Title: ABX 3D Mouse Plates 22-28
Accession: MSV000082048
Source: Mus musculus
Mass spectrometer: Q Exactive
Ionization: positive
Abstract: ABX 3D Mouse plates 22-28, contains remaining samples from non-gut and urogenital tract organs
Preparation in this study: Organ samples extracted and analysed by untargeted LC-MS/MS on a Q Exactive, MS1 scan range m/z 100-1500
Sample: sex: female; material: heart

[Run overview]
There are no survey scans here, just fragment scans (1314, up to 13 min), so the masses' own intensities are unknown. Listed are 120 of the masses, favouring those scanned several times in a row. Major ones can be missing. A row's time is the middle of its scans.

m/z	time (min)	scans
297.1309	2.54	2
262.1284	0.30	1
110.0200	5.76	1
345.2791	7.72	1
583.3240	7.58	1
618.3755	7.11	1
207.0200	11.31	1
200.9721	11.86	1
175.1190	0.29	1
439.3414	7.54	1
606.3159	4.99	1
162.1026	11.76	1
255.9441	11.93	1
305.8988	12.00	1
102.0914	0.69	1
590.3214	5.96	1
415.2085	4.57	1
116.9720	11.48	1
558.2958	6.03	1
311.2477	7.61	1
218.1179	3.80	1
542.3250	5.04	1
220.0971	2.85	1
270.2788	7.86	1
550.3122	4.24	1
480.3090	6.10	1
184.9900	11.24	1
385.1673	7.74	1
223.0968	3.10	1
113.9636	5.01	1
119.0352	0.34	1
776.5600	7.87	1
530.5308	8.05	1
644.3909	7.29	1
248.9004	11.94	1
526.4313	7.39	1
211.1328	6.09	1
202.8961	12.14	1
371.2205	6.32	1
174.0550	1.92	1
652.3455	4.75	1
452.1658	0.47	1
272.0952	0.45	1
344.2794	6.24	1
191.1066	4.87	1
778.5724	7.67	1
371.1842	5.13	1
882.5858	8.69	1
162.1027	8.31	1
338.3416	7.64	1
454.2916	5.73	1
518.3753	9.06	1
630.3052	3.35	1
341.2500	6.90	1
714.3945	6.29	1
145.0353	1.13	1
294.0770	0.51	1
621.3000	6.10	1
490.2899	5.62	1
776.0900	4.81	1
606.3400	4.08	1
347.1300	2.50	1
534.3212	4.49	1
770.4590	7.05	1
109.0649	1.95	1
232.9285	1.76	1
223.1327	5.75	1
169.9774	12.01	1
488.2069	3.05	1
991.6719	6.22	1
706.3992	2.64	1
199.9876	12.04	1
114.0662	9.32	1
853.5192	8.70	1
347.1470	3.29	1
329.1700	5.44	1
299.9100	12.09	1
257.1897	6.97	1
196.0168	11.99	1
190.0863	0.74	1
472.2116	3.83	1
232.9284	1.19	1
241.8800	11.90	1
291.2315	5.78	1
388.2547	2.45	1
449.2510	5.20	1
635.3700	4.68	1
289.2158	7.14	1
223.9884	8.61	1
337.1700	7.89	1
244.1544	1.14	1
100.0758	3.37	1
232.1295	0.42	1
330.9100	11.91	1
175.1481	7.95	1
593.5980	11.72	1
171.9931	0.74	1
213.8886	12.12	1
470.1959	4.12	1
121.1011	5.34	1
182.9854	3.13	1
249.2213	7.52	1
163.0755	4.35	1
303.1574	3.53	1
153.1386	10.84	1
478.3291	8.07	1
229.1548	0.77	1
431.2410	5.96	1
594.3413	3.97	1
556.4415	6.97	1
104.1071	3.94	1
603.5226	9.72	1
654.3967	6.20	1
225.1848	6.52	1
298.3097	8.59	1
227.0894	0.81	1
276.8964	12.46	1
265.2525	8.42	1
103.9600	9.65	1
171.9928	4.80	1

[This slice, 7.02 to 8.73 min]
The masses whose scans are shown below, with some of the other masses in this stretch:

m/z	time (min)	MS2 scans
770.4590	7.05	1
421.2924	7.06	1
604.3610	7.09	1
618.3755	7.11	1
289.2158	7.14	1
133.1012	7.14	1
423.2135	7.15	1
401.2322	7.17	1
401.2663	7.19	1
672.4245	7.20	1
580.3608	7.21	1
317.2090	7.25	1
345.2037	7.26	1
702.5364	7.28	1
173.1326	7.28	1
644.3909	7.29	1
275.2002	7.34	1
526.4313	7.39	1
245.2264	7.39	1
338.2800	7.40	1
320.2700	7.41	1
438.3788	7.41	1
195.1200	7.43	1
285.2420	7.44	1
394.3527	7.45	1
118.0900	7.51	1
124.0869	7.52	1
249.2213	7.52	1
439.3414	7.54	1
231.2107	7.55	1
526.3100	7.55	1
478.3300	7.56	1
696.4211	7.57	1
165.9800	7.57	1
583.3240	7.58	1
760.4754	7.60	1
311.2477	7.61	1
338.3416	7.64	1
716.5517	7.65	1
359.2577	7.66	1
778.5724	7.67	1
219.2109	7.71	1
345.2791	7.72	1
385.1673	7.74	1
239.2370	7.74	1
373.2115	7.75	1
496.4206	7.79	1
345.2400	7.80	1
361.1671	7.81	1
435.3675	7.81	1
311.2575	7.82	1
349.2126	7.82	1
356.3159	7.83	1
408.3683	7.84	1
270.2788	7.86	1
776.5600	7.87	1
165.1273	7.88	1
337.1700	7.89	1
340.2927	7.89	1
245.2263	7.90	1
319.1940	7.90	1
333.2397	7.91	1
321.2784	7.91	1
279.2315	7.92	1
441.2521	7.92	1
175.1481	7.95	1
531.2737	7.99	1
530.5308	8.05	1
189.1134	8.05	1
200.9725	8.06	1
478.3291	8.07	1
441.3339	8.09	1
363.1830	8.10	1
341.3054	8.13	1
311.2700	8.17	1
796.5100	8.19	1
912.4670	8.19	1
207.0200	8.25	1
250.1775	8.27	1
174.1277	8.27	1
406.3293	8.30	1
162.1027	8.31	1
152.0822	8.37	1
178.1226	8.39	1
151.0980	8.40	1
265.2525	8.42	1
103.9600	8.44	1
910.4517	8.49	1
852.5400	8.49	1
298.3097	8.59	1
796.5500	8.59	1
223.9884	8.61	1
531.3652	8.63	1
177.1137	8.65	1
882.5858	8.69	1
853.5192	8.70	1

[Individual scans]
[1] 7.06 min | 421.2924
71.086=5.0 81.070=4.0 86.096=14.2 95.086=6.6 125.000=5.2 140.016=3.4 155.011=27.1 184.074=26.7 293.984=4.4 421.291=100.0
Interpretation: Small ions: 95.086 C7H11+, 86.096 C5H12N+, 81.070 C6H9+, 71.086 C5H11+. No confident formula. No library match.

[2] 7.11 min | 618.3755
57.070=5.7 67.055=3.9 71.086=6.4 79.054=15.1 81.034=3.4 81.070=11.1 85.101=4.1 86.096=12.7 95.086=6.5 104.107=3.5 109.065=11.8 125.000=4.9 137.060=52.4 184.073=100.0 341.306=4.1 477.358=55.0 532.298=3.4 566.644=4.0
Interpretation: Best ion formula, uncertain: C31H57NO9P+.
Assigned peaks: 57.070 C4H9+ | 71.086 C5H11+ | 79.054 C6H7+ | 81.070 C6H9+ | 85.101 C6H13+ | 86.096 C5H12N+ | 95.086 C7H11+ | 109.065 C7H9O+ | 125.000 C2H6O4P+ | 137.060 C8H9O2+ | 184.073 C5H15NO4P+ | 341.306 C21H41O3+ | 477.358 C29H49O5+

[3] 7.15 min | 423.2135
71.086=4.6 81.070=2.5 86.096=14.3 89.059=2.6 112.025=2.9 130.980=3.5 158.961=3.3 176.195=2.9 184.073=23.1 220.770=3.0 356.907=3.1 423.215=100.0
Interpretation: Small ions: 89.059 C4H9O2+, 86.096 C5H12N+, 81.070 C6H9+, 71.086 C5H11+. No confident formula. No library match.

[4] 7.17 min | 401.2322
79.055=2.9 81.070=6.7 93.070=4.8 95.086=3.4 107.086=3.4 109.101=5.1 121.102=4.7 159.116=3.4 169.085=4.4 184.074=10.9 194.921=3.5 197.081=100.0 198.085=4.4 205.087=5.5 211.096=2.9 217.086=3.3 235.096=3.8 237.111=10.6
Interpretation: Best ion formula, uncertain: C24H33O5+.
Assigned peaks: 81.070 C6H9+ | 93.070 C7H9+ | 109.101 C8H13+ | 121.102 C9H13+ | 169.085 C9H13O3+ | 197.081 C10H13O4+ | 205.087 C12H13O3+

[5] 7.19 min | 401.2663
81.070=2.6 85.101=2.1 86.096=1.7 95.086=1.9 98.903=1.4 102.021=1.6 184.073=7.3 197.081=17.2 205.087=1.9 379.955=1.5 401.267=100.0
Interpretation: Small ions: 95.086 C7H11+, 86.096 C5H12N+, 85.101 C6H13+, 81.070 C6H9+. Tentative formulas, best first: C23H38NaO4+ 0.32. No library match.

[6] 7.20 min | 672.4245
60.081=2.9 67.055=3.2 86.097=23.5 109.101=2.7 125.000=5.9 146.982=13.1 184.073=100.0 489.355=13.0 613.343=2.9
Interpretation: Best ion formula, uncertain: C33H64NNaO9P+.
Assigned peaks: 86.097 C5H12N+ | 146.982 C2H5NaO4P+ | 489.355 C28H50NaO5+

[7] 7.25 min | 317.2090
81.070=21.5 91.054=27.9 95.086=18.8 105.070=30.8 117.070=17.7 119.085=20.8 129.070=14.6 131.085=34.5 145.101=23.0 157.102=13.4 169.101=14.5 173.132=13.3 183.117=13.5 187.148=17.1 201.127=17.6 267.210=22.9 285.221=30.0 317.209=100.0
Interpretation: Best ion formula, uncertain: C18H30NaO3+. A better scan would help confirm this.
Assigned peaks: 81.070 C6H9+ | 91.054 C7H7+ | 95.086 C7H11+ | 105.070 C8H9+ | 117.070 C9H9+ | 119.085 C9H11+ | 129.070 C10H9+ | 131.085 C10H11+ | 145.101 C11H13+ | 157.102 C12H13+ | 169.101 C13H13+ | 173.132 C13H17+ | 187.148 C14H19+ | 317.209 C18H30NaO3+ precursor
Chance of each structure for C18H30O3 [M+Na]+: NP-40, CC(C)(C)CC(C)(C)c1ccc(OCCOCCO)cc1 (26%) | juvenile hormone I, CCC(=CCCC(C)=CC(=O)OC)CCC1OC1(C)CC (5%) | something else (69%)

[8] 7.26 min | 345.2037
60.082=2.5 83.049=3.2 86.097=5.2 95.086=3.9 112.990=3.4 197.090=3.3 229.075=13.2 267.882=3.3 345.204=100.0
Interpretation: Small ions: 95.086 C7H11+, 86.097 C5H12N+, 83.049 C5H7O+. No confident formula. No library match.

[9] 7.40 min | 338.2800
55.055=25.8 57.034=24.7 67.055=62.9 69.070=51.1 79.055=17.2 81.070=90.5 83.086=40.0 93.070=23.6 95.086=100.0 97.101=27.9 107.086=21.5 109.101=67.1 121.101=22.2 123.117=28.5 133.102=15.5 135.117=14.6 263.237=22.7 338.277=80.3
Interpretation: Small ions: 135.117 C10H15+, 133.102 C10H13+, 123.117 C9H15+, 121.101 C9H13+, 109.101 C8H13+, 107.086 C8H11+, 97.101 C7H13+, 95.086 C7H11+, 93.070 C7H9+, 83.086 C6H11+, 81.070 C6H9+, 79.055 C6H7+, 69.070 C5H9+, 67.055 C5H7+, 57.034 C3H5O+, 55.055 C4H7+. No confident formula. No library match.

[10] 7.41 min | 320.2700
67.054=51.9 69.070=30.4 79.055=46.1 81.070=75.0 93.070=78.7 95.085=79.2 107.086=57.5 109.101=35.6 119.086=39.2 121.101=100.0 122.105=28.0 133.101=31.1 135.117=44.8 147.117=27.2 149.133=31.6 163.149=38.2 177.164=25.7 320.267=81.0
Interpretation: Small ions: 163.149 C12H19+, 149.133 C11H17+, 147.117 C11H15+, 135.117 C10H15+, 133.101 C10H13+, 121.101 C9H13+, 119.086 C9H11+, 109.101 C8H13+, 107.086 C8H11+, 95.085 C7H11+, 93.070 C7H9+, 81.070 C6H9+, 79.055 C6H7+, 69.070 C5H9+, 67.054 C5H7+. Tentative formulas, best first: C19H34N3O+ 0.45. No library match.

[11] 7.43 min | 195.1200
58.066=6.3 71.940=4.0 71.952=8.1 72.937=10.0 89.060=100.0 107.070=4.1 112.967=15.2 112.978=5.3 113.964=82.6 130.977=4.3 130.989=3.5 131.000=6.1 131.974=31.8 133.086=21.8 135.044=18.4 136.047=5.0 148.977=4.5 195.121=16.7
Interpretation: No confident formula. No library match.

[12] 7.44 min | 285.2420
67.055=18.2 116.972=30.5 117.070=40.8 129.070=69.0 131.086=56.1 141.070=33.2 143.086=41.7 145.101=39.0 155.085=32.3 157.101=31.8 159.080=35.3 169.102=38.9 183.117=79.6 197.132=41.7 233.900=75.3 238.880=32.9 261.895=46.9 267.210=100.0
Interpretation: Best ion formula, uncertain: C17H33O3+. A better scan would help confirm this.

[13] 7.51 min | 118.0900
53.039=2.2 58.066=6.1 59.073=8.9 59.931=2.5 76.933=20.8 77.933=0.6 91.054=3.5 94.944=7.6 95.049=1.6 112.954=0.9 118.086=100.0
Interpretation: No confident formula. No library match.

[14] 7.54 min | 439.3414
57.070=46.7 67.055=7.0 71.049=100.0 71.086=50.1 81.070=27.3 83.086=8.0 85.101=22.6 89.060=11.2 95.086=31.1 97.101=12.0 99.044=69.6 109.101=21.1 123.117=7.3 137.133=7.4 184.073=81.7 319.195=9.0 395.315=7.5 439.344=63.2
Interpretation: Small ions: 137.133 C10H17+, 123.117 C9H15+, 109.101 C8H13+, 99.044 C5H7O2+, 97.101 C7H13+, 95.086 C7H11+, 89.060 C4H9O2+, 85.101 C6H13+, 83.086 C6H11+, 81.070 C6H9+, 71.086 C5H11+, 71.049 C4H7O+, 67.055 C5H7+, 57.070 C4H9+. No confident formula. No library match.

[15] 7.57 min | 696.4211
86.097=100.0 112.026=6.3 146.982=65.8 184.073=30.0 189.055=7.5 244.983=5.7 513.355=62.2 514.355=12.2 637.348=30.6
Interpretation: Best ion formula, uncertain: C35H64NNaO9P+.
Assigned peaks: 86.097 C5H12N+ | 146.982 C2H5NaO4P+ | 189.055 C11H9O3+ | 244.983 C6H7NaO7P+ | 637.348 C32H55NaO9P+

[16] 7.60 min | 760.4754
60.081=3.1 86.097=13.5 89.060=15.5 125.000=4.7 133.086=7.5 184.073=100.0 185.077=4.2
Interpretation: Small ions: 133.086 C6H13O3+, 89.060 C4H9O2+, 86.097 C5H12N+. No confident formula. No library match.

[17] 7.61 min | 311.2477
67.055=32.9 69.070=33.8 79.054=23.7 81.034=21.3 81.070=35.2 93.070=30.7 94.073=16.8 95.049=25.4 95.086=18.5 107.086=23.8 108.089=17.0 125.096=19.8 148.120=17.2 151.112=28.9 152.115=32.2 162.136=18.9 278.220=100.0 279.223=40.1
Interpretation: Small ions: 107.086 C8H11+, 95.086 C7H11+, 95.049 C6H7O+, 93.070 C7H9+, 81.070 C6H9+, 81.034 C5H5O+, 79.054 C6H7+, 69.070 C5H9+, 67.055 C5H7+. No confident formula. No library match.

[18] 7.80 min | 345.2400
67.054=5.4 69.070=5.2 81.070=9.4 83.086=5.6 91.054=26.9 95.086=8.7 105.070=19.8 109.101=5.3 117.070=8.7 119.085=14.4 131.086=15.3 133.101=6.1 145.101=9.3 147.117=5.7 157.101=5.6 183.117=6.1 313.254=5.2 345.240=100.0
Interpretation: Best ion formula, uncertain: C20H34NaO3+. Another ion of the same compound would help confirm this.
Assigned peaks: 67.054 C5H7+ | 69.070 C5H9+ | 81.070 C6H9+ | 83.086 C6H11+ | 91.054 C7H7+ | 95.086 C7H11+ | 105.070 C8H9+ | 109.101 C8H13+ | 117.070 C9H9+ | 119.085 C9H11+ | 131.086 C10H11+ | 133.101 C10H13+ | 145.101 C11H13+ | 147.117 C11H15+ | 157.101 C12H13+ | 183.117 C14H15+ | 345.240 C20H34NaO3+ precursor

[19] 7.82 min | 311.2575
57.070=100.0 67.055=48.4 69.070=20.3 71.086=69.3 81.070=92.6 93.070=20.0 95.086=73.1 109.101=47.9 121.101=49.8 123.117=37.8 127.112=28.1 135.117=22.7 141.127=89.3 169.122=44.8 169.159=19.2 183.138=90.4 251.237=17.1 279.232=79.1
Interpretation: Likely formula C19H34O3 ([M+H]+, ion C19H35O3+).
Assigned peaks: 57.070 C4H9+ | 67.055 C5H7+ | 69.070 C5H9+ | 71.086 C5H11+ | 81.070 C6H9+ | 93.070 C7H9+ | 95.086 C7H11+ | 109.101 C8H13+ | 121.101 C9H13+ | 123.117 C9H15+ | 127.112 C8H15O+ | 135.117 C10H15+ | 141.127 C9H17O+ | 169.122 C10H17O2+ | 169.159 C11H21O+ | 183.138 C11H19O2+ | 251.237 C17H31O+ | 279.232 C18H31O2+

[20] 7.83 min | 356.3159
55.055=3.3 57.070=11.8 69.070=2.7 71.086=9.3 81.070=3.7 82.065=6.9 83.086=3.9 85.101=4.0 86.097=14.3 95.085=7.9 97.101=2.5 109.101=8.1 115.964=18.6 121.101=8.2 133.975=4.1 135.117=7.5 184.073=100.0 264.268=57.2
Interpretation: Small ions: 135.117 C10H15+, 121.101 C9H13+, 109.101 C8H13+, 95.085 C7H11+, 86.097 C5H12N+, 82.065 C5H8N+, 71.086 C5H11+, 57.070 C4H9+. No confident formula. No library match.

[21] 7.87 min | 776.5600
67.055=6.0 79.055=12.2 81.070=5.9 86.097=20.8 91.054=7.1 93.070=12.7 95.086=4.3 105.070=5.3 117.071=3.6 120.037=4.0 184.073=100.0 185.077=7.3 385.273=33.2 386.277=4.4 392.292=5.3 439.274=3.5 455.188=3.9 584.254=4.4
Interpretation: Best ion formula, uncertain: C45H79NO7P+. Class: Glycerophospholipids.
Assigned peaks: 67.055 C5H7+ | 79.055 C6H7+ | 81.070 C6H9+ | 86.097 C5H12N+ | 91.054 C7H7+ | 93.070 C7H9+ | 95.086 C7H11+ | 105.070 C8H9+ | 184.073 C5H15NO4P+ | 392.292 C20H43NO4P+

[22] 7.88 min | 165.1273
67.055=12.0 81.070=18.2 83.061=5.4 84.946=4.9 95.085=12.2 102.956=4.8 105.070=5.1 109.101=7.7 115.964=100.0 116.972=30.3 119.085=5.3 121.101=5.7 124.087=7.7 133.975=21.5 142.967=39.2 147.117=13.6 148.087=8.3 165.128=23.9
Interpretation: Best ion formula, uncertain: C11H17O+. May be an in-source fragment. Some main peaks are unassigned, so the spectrum may be mixed.

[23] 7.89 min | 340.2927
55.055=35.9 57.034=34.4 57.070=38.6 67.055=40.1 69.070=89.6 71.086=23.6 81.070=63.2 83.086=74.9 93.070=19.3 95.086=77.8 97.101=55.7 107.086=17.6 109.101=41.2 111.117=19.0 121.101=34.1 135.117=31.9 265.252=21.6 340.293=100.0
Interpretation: Likely the lipid MG 18:1 (C21H40O4, [M+H-H2O]+). The selected precursor is its M+1 isotope peak.

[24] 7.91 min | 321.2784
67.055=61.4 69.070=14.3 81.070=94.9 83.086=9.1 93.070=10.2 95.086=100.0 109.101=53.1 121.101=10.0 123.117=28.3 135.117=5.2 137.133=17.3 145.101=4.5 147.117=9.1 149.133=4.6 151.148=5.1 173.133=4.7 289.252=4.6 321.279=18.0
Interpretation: A weak lead: FA 20:2;O methyl ester, C21H38O3, [M+H-H2O]+.
Assigned peaks: 67.055 C5H7+ | 69.070 C5H9+ | 81.070 C6H9+ | 83.086 C6H11+ | 93.070 C7H9+ | 95.086 C7H11+ | 109.101 C8H13+ | 121.101 C9H13+ | 123.117 C9H15+ | 135.117 C10H15+ | 137.133 C10H17+ | 145.101 C11H13+ | 147.117 C11H15+ | 149.133 C11H17+ | 151.148 C11H19+ | 173.133 C13H17+ | 289.252 C20H33O+ | 321.279 C21H37O2+ precursor

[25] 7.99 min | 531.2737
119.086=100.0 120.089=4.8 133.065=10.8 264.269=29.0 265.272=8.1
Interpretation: Small ions: 119.086 C9H11+. Tentative formulas, best first: C25H43N2O8S+ 0.09. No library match.

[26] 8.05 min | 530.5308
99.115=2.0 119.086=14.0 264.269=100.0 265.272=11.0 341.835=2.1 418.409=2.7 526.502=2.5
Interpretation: Best ion formula, uncertain: C36H68NO+.
Assigned peaks: 119.086 C9H11+ | 264.269 C18H34N+

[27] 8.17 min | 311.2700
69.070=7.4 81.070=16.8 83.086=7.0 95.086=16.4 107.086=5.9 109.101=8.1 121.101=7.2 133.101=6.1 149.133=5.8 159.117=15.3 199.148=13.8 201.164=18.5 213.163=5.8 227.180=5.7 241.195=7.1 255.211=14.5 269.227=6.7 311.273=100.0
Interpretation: Small ions: 149.133 C11H17+, 133.101 C10H13+, 121.101 C9H13+, 109.101 C8H13+, 107.086 C8H11+, 95.086 C7H11+, 83.086 C6H11+, 81.070 C6H9+, 69.070 C5H9+. No confident formula. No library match.

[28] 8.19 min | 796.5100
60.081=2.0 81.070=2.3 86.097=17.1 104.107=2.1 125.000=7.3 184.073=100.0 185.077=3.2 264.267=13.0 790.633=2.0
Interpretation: Ion formula C43H75NO10P+; adduct and structure open. Class: Glycerophospholipids. A better scan would help confirm this.
Assigned peaks: 86.097 C5H12N+ | 125.000 C2H6O4P+ | 184.073 C5H15NO4P+

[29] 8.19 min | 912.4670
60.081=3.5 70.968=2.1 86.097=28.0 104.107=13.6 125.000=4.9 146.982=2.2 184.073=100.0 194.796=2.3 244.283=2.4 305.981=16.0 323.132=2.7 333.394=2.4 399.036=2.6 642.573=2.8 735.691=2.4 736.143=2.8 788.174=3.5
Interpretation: Small ions: 104.107 C5H14NO+, 86.097 C5H12N+. No confident formula. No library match.

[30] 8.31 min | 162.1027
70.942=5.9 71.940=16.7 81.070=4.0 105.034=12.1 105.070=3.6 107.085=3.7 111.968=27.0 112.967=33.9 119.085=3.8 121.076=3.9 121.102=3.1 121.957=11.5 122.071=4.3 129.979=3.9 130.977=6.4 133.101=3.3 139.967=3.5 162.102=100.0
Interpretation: Likely inorganic or metal-containing ion.

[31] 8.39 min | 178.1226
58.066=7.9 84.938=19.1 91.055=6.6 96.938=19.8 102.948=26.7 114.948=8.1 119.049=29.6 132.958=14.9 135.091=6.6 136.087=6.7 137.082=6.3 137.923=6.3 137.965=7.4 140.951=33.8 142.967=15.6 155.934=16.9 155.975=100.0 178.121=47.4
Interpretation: Best ion formula, uncertain: C11H16NO+. This spectrum alone may not be enough to confirm it. Some main peaks are unassigned, so the spectrum may be mixed.

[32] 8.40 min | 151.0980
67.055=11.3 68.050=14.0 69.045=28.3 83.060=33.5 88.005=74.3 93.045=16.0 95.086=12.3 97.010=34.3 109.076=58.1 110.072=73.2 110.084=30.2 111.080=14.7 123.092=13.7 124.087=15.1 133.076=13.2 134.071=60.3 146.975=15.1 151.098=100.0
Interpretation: Best ion formula, uncertain: C7H11N4+.
Assigned peaks: 67.055 C5H7+ | 68.050 C4H6N+ | 69.045 C3H5N2+ | 83.060 C4H7N2+ | 93.045 C5H5N2+ | 109.076 C6H9N2+ | 110.072 C5H8N3+ | 124.087 C6H10N3+ | 134.071 C7H8N3+ | 151.098 C7H11N4+ precursor

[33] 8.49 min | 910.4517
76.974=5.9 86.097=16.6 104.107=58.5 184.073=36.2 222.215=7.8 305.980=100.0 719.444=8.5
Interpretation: Small ions: 104.107 C5H14NO+, 86.097 C5H12N+. No confident formula. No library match.

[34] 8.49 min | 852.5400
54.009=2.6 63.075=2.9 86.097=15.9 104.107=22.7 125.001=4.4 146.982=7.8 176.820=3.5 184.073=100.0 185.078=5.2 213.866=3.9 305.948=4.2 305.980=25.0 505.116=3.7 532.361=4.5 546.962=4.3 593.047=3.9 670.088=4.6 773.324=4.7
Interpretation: Small ions: 104.107 C5H14NO+, 86.097 C5H12N+. No confident formula. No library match.

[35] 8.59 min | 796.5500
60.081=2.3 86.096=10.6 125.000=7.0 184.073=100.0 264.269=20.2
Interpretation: Likely formula C44H78NO9P ([M+H]+, ion C44H79NO9P+).
Assigned peaks: 86.096 C5H12N+ | 125.000 C2H6O4P+ | 184.073 C5H15NO4P+ | 264.269 C18H34N+

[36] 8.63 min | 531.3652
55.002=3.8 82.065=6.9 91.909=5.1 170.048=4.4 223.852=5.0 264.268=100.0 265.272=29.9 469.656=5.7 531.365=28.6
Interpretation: Best ion formula, uncertain: C30H52NaO6+. A better scan would help confirm this. Some main peaks are unassigned, so the spectrum may be mixed.

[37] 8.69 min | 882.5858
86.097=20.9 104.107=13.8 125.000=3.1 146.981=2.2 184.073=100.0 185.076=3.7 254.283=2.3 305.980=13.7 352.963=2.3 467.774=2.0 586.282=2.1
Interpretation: Small ions: 104.107 C5H14NO+, 86.097 C5H12N+. No confident formula. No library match.

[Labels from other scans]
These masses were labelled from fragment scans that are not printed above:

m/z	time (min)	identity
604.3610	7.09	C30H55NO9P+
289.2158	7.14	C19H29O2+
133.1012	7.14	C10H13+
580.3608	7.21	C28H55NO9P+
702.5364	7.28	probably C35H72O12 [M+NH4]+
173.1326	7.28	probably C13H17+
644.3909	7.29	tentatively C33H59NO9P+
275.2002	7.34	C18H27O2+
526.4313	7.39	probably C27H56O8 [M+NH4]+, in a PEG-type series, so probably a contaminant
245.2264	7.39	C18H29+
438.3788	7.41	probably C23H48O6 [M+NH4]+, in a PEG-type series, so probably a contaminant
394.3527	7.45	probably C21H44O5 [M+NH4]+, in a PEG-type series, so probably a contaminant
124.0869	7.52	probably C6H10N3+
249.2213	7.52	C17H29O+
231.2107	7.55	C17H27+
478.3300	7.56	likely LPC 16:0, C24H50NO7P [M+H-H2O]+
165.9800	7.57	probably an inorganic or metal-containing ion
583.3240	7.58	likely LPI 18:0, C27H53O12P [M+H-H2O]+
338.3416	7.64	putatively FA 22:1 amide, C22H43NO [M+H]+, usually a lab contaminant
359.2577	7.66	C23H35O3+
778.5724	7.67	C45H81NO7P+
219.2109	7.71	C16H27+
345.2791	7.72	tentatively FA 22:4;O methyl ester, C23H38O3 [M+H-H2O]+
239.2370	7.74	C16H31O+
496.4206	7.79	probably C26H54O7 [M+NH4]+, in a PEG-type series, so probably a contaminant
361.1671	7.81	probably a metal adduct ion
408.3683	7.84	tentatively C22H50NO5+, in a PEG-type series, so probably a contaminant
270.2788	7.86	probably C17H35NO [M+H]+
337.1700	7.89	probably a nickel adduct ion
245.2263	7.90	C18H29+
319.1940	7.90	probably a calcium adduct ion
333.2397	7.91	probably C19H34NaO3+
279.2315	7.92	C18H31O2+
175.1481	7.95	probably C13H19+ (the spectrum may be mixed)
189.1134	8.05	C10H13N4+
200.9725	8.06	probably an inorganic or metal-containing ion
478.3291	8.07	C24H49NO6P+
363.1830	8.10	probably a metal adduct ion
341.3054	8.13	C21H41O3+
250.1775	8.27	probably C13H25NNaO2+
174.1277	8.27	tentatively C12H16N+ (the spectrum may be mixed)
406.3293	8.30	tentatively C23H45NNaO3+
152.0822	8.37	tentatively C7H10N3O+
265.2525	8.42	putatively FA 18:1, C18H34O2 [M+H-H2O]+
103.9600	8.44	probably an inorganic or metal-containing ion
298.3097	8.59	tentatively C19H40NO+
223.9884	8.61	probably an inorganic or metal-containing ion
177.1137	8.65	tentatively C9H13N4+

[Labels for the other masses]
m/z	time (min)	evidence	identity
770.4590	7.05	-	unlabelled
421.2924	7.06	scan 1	unlabelled
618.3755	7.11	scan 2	tentatively C31H57NO9P+
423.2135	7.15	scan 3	unlabelled
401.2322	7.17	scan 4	tentatively C24H33O5+
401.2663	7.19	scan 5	unlabelled
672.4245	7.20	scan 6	tentatively C33H64NNaO9P+
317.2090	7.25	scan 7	tentatively C18H30NaO3+
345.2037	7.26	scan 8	unlabelled
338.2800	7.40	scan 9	unlabelled
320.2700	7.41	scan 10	unlabelled
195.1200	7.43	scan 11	unlabelled
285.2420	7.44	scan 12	tentatively C17H33O3+
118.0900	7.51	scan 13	unlabelled
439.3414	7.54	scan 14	unlabelled
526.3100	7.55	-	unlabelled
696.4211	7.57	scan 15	tentatively C35H64NNaO9P+
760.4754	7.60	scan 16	unlabelled
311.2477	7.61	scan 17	unlabelled
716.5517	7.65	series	likely a PEG-type polymer or detergent, in a series with steps of C2H4O
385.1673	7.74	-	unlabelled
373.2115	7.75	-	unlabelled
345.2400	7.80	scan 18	tentatively C20H34NaO3+
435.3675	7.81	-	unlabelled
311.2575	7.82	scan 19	probably C19H34O3 [M+H]+
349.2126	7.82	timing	probably [M+K]+ of the molecule that gives 311.2575 (C19H34O3)
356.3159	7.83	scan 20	unlabelled
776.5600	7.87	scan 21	tentatively C45H79NO7P+
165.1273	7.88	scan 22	tentatively C11H17O+ (the spectrum may be mixed)
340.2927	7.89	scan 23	perhaps an isotope peak of C21H39O3+
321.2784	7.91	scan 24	tentatively FA 20:2;O methyl ester, C21H38O3 [M+H-H2O]+
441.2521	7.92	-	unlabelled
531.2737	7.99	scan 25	unlabelled
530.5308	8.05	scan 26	tentatively C36H68NO+
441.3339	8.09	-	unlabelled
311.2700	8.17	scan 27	unlabelled
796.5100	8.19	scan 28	probably C43H75NO10P+
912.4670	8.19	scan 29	unlabelled
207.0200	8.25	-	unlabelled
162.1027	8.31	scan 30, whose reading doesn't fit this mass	unlabelled
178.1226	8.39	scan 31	tentatively C11H16NO+ (the spectrum may be mixed)
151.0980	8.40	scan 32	tentatively C7H11N4+
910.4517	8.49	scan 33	unlabelled
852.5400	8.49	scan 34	unlabelled
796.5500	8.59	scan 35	probably C44H78NO9P [M+H]+
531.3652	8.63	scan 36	tentatively C30H52NaO6+ (the spectrum may be mixed)
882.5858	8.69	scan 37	unlabelled
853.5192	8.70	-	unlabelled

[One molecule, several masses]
- At 7.82 min, 2 masses probably come from one molecule, C19H34O3: 311.2575 [M+H]+ and 349.2126 [M+K]+.